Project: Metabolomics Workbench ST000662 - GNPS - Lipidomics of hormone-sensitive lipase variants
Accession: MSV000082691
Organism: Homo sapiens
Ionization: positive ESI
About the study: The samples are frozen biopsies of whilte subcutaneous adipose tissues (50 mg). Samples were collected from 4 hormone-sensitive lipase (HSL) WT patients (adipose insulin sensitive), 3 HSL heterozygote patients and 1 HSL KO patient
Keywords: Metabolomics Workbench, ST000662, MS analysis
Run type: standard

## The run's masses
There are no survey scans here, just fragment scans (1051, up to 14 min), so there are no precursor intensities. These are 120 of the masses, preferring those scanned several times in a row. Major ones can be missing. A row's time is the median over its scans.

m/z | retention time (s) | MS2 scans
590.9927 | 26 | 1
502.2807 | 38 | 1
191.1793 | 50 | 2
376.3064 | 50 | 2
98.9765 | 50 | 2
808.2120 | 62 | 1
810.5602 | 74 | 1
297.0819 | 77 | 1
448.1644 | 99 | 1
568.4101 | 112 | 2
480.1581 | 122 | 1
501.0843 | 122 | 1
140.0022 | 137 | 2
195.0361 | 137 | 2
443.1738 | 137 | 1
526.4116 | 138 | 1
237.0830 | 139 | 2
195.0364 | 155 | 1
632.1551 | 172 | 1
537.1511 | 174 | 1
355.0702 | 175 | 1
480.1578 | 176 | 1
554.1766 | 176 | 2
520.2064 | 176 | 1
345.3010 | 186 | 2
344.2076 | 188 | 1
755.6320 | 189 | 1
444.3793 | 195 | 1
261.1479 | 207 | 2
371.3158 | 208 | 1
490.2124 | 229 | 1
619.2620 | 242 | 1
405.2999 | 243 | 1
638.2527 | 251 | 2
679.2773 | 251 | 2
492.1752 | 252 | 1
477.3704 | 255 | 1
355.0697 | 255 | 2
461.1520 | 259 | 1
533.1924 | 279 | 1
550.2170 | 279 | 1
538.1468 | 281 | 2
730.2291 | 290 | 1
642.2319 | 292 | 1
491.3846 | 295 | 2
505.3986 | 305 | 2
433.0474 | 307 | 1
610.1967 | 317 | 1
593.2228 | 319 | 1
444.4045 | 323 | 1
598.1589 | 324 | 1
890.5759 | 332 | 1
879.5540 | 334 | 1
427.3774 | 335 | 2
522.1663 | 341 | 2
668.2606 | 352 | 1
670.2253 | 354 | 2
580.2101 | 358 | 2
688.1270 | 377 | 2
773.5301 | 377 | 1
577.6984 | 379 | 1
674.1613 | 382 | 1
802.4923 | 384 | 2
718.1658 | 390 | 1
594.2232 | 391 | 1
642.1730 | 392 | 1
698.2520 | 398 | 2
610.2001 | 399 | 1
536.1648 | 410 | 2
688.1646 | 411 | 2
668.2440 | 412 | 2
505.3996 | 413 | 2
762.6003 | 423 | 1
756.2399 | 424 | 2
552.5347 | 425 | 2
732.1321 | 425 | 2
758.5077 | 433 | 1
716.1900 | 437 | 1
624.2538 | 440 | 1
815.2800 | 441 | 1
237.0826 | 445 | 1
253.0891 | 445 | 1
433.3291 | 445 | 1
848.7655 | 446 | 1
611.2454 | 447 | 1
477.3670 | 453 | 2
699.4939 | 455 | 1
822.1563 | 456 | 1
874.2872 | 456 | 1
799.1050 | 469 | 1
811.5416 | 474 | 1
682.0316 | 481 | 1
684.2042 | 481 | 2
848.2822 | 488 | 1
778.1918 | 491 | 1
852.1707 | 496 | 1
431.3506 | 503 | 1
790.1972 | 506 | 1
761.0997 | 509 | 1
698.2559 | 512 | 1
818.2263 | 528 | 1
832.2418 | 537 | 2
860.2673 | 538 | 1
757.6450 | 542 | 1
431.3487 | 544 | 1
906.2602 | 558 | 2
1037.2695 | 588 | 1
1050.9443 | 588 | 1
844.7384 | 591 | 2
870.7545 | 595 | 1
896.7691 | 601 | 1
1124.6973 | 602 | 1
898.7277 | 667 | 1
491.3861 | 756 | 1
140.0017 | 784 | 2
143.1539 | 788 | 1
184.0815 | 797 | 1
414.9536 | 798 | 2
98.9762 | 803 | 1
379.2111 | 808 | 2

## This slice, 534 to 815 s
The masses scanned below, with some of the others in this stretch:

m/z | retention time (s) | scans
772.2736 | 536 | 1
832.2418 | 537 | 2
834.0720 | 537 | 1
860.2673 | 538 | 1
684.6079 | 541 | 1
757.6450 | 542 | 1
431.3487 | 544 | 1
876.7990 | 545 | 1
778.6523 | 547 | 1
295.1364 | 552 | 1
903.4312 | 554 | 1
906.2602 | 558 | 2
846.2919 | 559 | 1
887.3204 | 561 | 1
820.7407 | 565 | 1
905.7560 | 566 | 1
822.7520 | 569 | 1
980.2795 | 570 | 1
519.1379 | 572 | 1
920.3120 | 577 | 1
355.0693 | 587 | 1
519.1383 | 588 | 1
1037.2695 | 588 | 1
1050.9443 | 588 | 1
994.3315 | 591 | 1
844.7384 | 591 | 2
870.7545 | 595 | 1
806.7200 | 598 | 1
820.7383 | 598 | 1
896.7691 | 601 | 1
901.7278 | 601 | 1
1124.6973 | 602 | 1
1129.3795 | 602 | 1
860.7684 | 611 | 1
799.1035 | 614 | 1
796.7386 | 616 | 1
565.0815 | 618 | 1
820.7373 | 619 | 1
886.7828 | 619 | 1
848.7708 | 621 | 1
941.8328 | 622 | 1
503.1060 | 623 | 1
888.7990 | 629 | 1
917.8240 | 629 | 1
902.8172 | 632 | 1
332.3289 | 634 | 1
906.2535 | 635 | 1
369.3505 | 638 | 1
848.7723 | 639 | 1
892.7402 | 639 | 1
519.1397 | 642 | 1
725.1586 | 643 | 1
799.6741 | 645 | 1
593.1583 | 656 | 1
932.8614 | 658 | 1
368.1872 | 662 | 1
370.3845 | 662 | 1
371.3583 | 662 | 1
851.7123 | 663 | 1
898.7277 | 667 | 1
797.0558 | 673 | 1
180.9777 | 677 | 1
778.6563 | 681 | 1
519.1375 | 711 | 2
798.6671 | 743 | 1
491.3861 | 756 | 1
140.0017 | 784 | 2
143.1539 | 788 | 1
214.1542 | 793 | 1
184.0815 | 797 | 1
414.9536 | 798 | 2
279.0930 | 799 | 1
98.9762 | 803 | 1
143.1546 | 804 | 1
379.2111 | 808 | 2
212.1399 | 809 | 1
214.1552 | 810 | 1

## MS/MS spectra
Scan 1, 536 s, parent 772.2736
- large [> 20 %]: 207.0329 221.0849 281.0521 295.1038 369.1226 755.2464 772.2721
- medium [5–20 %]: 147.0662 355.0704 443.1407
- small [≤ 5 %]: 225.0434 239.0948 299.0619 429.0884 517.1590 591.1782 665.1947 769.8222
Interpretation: Likely siloxane background ion.

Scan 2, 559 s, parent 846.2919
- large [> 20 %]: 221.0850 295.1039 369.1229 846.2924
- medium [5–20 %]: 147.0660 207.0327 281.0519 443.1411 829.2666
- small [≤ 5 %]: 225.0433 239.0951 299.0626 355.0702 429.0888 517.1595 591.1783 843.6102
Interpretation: Likely siloxane background ion.

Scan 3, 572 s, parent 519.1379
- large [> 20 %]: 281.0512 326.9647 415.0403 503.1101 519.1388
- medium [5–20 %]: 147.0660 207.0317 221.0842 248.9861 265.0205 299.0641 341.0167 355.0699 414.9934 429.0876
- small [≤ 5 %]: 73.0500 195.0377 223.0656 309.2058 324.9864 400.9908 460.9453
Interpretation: Likely siloxane background ion.

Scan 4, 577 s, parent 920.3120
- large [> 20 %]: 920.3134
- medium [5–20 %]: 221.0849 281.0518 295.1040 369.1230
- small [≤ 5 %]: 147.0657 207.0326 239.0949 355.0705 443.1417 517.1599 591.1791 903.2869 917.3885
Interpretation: Likely siloxane background ion.

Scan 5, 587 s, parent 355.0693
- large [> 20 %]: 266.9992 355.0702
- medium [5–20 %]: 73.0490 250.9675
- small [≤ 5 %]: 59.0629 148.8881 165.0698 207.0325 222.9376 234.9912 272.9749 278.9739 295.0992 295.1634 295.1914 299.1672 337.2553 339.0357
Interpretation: Likely siloxane background ion.

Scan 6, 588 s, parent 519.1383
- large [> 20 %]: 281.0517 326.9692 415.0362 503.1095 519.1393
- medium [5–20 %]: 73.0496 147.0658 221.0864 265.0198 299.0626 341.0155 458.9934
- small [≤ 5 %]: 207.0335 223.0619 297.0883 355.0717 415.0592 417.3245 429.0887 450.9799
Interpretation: Likely siloxane background ion.

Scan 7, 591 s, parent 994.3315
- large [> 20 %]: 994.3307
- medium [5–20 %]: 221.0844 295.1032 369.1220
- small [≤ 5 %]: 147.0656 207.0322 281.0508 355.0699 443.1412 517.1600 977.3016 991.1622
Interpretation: Likely siloxane background ion.

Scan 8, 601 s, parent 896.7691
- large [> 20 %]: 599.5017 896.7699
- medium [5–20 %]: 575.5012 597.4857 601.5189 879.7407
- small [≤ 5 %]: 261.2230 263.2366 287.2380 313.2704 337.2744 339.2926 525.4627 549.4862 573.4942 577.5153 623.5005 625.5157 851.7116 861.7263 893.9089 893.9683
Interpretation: triacylglycerol; TG 54:6; C57H98O6; [M+NH4]+.

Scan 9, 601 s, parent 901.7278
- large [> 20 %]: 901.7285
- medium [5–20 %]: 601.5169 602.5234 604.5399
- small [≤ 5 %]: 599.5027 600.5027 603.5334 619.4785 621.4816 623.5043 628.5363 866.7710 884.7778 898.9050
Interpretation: Appears at about the same time as scan 8, and the two masses fit one molecule, C57H98O6, as [M+NH4]+ there and [M+Na]+ here. That would make the ion C57H98NaO6+.

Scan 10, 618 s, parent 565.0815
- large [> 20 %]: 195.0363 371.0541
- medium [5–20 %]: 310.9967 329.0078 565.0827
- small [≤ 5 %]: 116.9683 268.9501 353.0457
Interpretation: Tentative formulas, best first: C27H22N2O8PS+, score 0.13. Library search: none.

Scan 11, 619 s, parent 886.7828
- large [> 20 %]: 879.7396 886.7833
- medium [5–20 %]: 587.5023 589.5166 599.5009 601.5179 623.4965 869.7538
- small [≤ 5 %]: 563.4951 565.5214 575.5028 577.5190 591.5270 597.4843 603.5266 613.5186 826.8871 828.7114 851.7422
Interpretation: The ion is C56H104NO6+.

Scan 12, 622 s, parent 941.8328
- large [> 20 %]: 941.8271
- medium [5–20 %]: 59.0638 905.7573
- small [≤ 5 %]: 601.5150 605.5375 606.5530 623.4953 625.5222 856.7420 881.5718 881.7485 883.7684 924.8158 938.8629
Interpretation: Best ion formula, uncertain: C59H109N2O6+. This ion alone may not settle the call.

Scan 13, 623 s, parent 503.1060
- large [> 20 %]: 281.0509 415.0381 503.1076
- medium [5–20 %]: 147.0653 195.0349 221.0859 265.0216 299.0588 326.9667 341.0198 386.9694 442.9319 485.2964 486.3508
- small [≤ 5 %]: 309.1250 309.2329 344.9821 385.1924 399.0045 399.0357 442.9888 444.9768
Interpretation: Likely siloxane background ion.

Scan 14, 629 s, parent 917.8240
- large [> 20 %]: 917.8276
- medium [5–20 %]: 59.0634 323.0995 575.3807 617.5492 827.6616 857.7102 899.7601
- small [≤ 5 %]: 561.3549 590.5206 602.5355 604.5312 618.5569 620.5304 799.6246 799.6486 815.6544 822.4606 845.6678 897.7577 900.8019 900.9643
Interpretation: Mass differences fit NH3 to 900.8019. Best ion formula, uncertain: C57H109N2O6+. This ion alone may not settle the call.

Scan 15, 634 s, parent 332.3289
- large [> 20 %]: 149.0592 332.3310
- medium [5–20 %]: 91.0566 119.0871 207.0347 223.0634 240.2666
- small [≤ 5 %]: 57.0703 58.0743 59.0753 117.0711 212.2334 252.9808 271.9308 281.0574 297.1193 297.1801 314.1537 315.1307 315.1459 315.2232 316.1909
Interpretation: Low-mass fragments fit 117.0711 C9H9+, 57.0703 C4H9+. No confident formula. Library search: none.

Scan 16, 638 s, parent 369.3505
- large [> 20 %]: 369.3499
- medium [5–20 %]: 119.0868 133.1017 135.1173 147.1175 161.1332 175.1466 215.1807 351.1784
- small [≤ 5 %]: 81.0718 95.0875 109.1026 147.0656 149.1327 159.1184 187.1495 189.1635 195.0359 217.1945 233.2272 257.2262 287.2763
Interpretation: Fragment formulas: 161.1332 C12H17+, 147.1175 C11H15+, 135.1173 C10H15+, 119.0868 C9H11+. The ion is C27H45+. Class: Steroids and steroid derivatives.
Ranked candidates: CCCCCCC(C)C1CCC2C3CC=C4CC(O)CCC4(C)C3CCC12C as [M+H-H2O]+: 0.18; 5-beta-cholestan-3-beta,6-beta-diol, CC(C)CCCC(C)C1CCC2C3CC(O)C4CC(O)CCC4(C)C3CCC12C as [M+H-2H2O]+: 0.10; Cholesterol, CC(C)CCCC(C)C1CCC2C3CC=C4CC(O)CCC4(C)C3CCC12C as [M+H-H2O]+: 0.09; CC(C)CCCCCC1CCC2C3CC=C4CC(O)CCC4(C)C3CCC12C as [M+H-H2O]+: 0.06; something else: 0.57

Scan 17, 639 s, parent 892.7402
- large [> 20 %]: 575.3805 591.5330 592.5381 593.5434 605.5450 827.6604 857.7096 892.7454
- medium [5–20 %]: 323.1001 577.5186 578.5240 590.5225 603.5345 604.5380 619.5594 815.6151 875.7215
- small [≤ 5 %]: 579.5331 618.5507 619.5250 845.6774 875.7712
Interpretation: Mass differences fit NH3 to 875.7215, H2O + NH3 to 857.7096. Best ion formula, uncertain: C57H98NO6+. The call may need more than this one scan.

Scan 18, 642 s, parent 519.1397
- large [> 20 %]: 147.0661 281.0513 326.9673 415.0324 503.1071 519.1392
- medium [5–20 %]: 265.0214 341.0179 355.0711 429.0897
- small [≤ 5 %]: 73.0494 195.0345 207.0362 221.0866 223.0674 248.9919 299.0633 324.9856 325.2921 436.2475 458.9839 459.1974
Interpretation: Likely siloxane background ion.

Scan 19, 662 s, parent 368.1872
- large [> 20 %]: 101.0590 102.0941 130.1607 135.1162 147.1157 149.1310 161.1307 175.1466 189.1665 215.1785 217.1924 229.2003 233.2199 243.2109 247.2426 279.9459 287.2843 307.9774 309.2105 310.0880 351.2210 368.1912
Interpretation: Low-mass fragments fit 130.1607 C8H20N+. No confident formula. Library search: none.

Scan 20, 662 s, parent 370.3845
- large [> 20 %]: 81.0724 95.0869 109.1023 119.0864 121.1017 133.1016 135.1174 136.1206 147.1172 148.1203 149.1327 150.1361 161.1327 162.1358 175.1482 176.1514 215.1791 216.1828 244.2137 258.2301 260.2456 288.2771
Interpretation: Low-mass fragments fit 161.1327 C12H17+, 149.1327 C11H17+, 147.1172 C11H15+, 135.1174 C10H15+, 133.1016 C10H13+. No confident formula. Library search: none.

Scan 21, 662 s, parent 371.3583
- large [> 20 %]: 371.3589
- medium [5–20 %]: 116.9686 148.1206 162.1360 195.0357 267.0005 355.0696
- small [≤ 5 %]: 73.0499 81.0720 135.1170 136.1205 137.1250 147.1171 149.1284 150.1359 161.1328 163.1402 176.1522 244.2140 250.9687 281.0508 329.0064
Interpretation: Low-mass fragments fit 161.1328 C12H17+, 147.1171 C11H15+, 135.1170 C10H15+. No confident formula. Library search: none.

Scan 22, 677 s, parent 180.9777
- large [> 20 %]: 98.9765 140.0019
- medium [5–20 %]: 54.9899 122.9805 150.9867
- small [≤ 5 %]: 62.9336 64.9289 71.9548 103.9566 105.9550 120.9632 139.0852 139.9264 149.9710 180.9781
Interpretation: Likely inorganic or metal-containing ion.

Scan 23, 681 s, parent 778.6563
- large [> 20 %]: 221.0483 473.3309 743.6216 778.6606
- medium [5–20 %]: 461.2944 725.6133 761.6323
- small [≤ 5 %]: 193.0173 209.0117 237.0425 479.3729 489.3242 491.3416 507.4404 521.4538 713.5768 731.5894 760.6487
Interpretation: Mass differences fit NH3 to 761.6323, H2O + NH3 to 743.6216. No confident formula. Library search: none.

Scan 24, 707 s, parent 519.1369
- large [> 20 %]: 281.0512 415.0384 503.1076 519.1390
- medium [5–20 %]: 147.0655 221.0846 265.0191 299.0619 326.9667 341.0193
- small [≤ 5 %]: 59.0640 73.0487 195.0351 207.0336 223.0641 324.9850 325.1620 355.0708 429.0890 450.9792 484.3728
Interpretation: Likely siloxane background ion.

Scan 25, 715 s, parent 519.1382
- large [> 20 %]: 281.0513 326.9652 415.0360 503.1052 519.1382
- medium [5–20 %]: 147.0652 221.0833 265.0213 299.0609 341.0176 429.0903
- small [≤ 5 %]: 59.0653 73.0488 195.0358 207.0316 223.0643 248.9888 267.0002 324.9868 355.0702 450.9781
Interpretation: Likely siloxane background ion.

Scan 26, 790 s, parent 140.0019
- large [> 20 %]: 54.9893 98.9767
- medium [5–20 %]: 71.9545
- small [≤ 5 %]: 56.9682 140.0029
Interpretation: Likely inorganic or metal-containing ion.

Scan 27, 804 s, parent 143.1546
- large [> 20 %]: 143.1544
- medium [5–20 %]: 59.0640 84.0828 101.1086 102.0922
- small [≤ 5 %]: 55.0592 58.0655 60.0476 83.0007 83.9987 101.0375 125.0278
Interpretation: Mass differences fit C3H6 to 101.1086. Low-mass fragments fit 101.1086 C5H13N2+. No confident formula. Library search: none.

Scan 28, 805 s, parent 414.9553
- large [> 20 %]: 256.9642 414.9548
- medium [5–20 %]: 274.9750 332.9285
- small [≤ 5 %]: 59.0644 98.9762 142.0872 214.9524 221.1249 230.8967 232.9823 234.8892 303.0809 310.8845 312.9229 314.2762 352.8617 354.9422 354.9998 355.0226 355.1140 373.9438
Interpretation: Likely inorganic or metal-containing ion.

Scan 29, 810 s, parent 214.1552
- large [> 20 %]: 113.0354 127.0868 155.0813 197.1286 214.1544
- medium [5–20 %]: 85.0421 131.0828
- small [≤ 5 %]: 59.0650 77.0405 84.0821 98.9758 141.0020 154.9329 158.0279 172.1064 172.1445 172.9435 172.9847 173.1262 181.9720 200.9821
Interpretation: Mass differences fit NH3 to 197.1286, C3H9N to 155.0813. Fragments: 197.1286 C10H17N2O2+, 172.1445 C8H18N3O+, 155.0813 C7H11N2O2+, 131.0828 C5H11N2O2+, 127.0868 C6H11N2O+, 113.0354 C4H5N2O2+. Best ion formula, uncertain: C10H20N3O2+.

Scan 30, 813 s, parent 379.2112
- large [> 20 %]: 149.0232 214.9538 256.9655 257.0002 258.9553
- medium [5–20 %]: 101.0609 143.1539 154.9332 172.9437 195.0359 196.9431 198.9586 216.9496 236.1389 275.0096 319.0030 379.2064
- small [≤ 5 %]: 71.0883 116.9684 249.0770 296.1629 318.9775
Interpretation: Low-mass fragments fit 143.1539 C8H19N2+, 101.0609 C5H9O2+. No confident formula. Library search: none.

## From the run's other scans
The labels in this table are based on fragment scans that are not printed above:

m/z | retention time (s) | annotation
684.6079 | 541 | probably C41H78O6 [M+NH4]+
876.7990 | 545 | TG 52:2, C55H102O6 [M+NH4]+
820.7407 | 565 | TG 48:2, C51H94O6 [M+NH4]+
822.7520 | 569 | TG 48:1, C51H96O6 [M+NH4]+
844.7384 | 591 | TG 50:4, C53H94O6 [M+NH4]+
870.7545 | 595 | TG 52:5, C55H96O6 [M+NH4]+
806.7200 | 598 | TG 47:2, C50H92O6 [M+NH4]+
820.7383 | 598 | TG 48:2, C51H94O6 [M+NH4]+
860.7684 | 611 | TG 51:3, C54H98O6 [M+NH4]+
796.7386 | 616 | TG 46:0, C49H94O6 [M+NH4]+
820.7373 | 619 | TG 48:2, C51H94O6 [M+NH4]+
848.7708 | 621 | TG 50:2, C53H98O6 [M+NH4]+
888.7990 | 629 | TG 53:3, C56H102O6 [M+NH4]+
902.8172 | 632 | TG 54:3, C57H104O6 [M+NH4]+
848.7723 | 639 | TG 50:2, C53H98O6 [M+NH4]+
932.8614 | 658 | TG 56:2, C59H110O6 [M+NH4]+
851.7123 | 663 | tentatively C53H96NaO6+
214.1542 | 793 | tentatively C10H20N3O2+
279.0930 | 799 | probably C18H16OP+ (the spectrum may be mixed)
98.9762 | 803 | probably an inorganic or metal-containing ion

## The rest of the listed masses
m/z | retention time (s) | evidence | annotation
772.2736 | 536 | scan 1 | probably a siloxane background ion
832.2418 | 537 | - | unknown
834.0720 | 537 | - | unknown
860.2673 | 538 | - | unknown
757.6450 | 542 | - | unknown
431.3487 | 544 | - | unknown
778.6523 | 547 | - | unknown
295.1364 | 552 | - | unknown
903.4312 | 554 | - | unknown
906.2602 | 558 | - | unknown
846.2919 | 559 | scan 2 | probably a siloxane background ion
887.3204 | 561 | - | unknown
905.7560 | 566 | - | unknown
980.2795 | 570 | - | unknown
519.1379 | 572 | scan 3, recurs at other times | probably a siloxane background ion (perhaps background, or a peak's tail)
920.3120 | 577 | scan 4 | probably a siloxane background ion
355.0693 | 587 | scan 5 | probably a siloxane background ion
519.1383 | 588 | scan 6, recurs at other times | probably a siloxane background ion (perhaps background, or a peak's tail)
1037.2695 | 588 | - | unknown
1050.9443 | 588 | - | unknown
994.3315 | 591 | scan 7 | probably a siloxane background ion
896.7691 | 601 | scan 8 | TG 54:6, C57H98O6 [M+NH4]+
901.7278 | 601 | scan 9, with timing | probably [M+Na]+ of the molecule that gives 896.7691 (TG 54:6)
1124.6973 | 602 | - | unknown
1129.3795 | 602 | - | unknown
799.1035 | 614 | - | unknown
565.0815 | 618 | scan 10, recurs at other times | unknown (perhaps background, or a peak's tail)
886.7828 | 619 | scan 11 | probably C56H104NO6+
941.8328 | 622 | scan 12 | tentatively C59H109N2O6+
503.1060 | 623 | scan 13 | probably a siloxane background ion
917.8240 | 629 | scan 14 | tentatively C57H109N2O6+
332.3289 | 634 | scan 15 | unknown
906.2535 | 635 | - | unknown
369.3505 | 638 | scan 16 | C27H45+
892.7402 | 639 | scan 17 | tentatively C57H98NO6+
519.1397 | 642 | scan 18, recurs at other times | probably a siloxane background ion (perhaps background, or a peak's tail)
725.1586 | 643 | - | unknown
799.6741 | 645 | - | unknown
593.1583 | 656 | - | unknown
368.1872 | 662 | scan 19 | unknown
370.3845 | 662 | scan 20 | unknown
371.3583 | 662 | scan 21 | unknown
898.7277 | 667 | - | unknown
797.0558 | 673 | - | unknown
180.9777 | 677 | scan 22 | probably an inorganic or metal-containing ion
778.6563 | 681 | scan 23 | unknown
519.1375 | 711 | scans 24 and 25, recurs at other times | probably a siloxane background ion (perhaps background, or a peak's tail)
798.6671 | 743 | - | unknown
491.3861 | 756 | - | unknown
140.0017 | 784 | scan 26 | probably an inorganic or metal-containing ion
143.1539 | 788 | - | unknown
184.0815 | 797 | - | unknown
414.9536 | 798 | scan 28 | probably an inorganic or metal-containing ion
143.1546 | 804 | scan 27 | unknown
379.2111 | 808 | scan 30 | unknown
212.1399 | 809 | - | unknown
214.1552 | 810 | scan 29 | tentatively C10H20N3O2+

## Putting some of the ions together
- At 601 s, 2 masses probably come from one molecule, TG 54:6 (C57H98O6): 896.7691 [M+NH4]+ and 901.7278 [M+Na]+.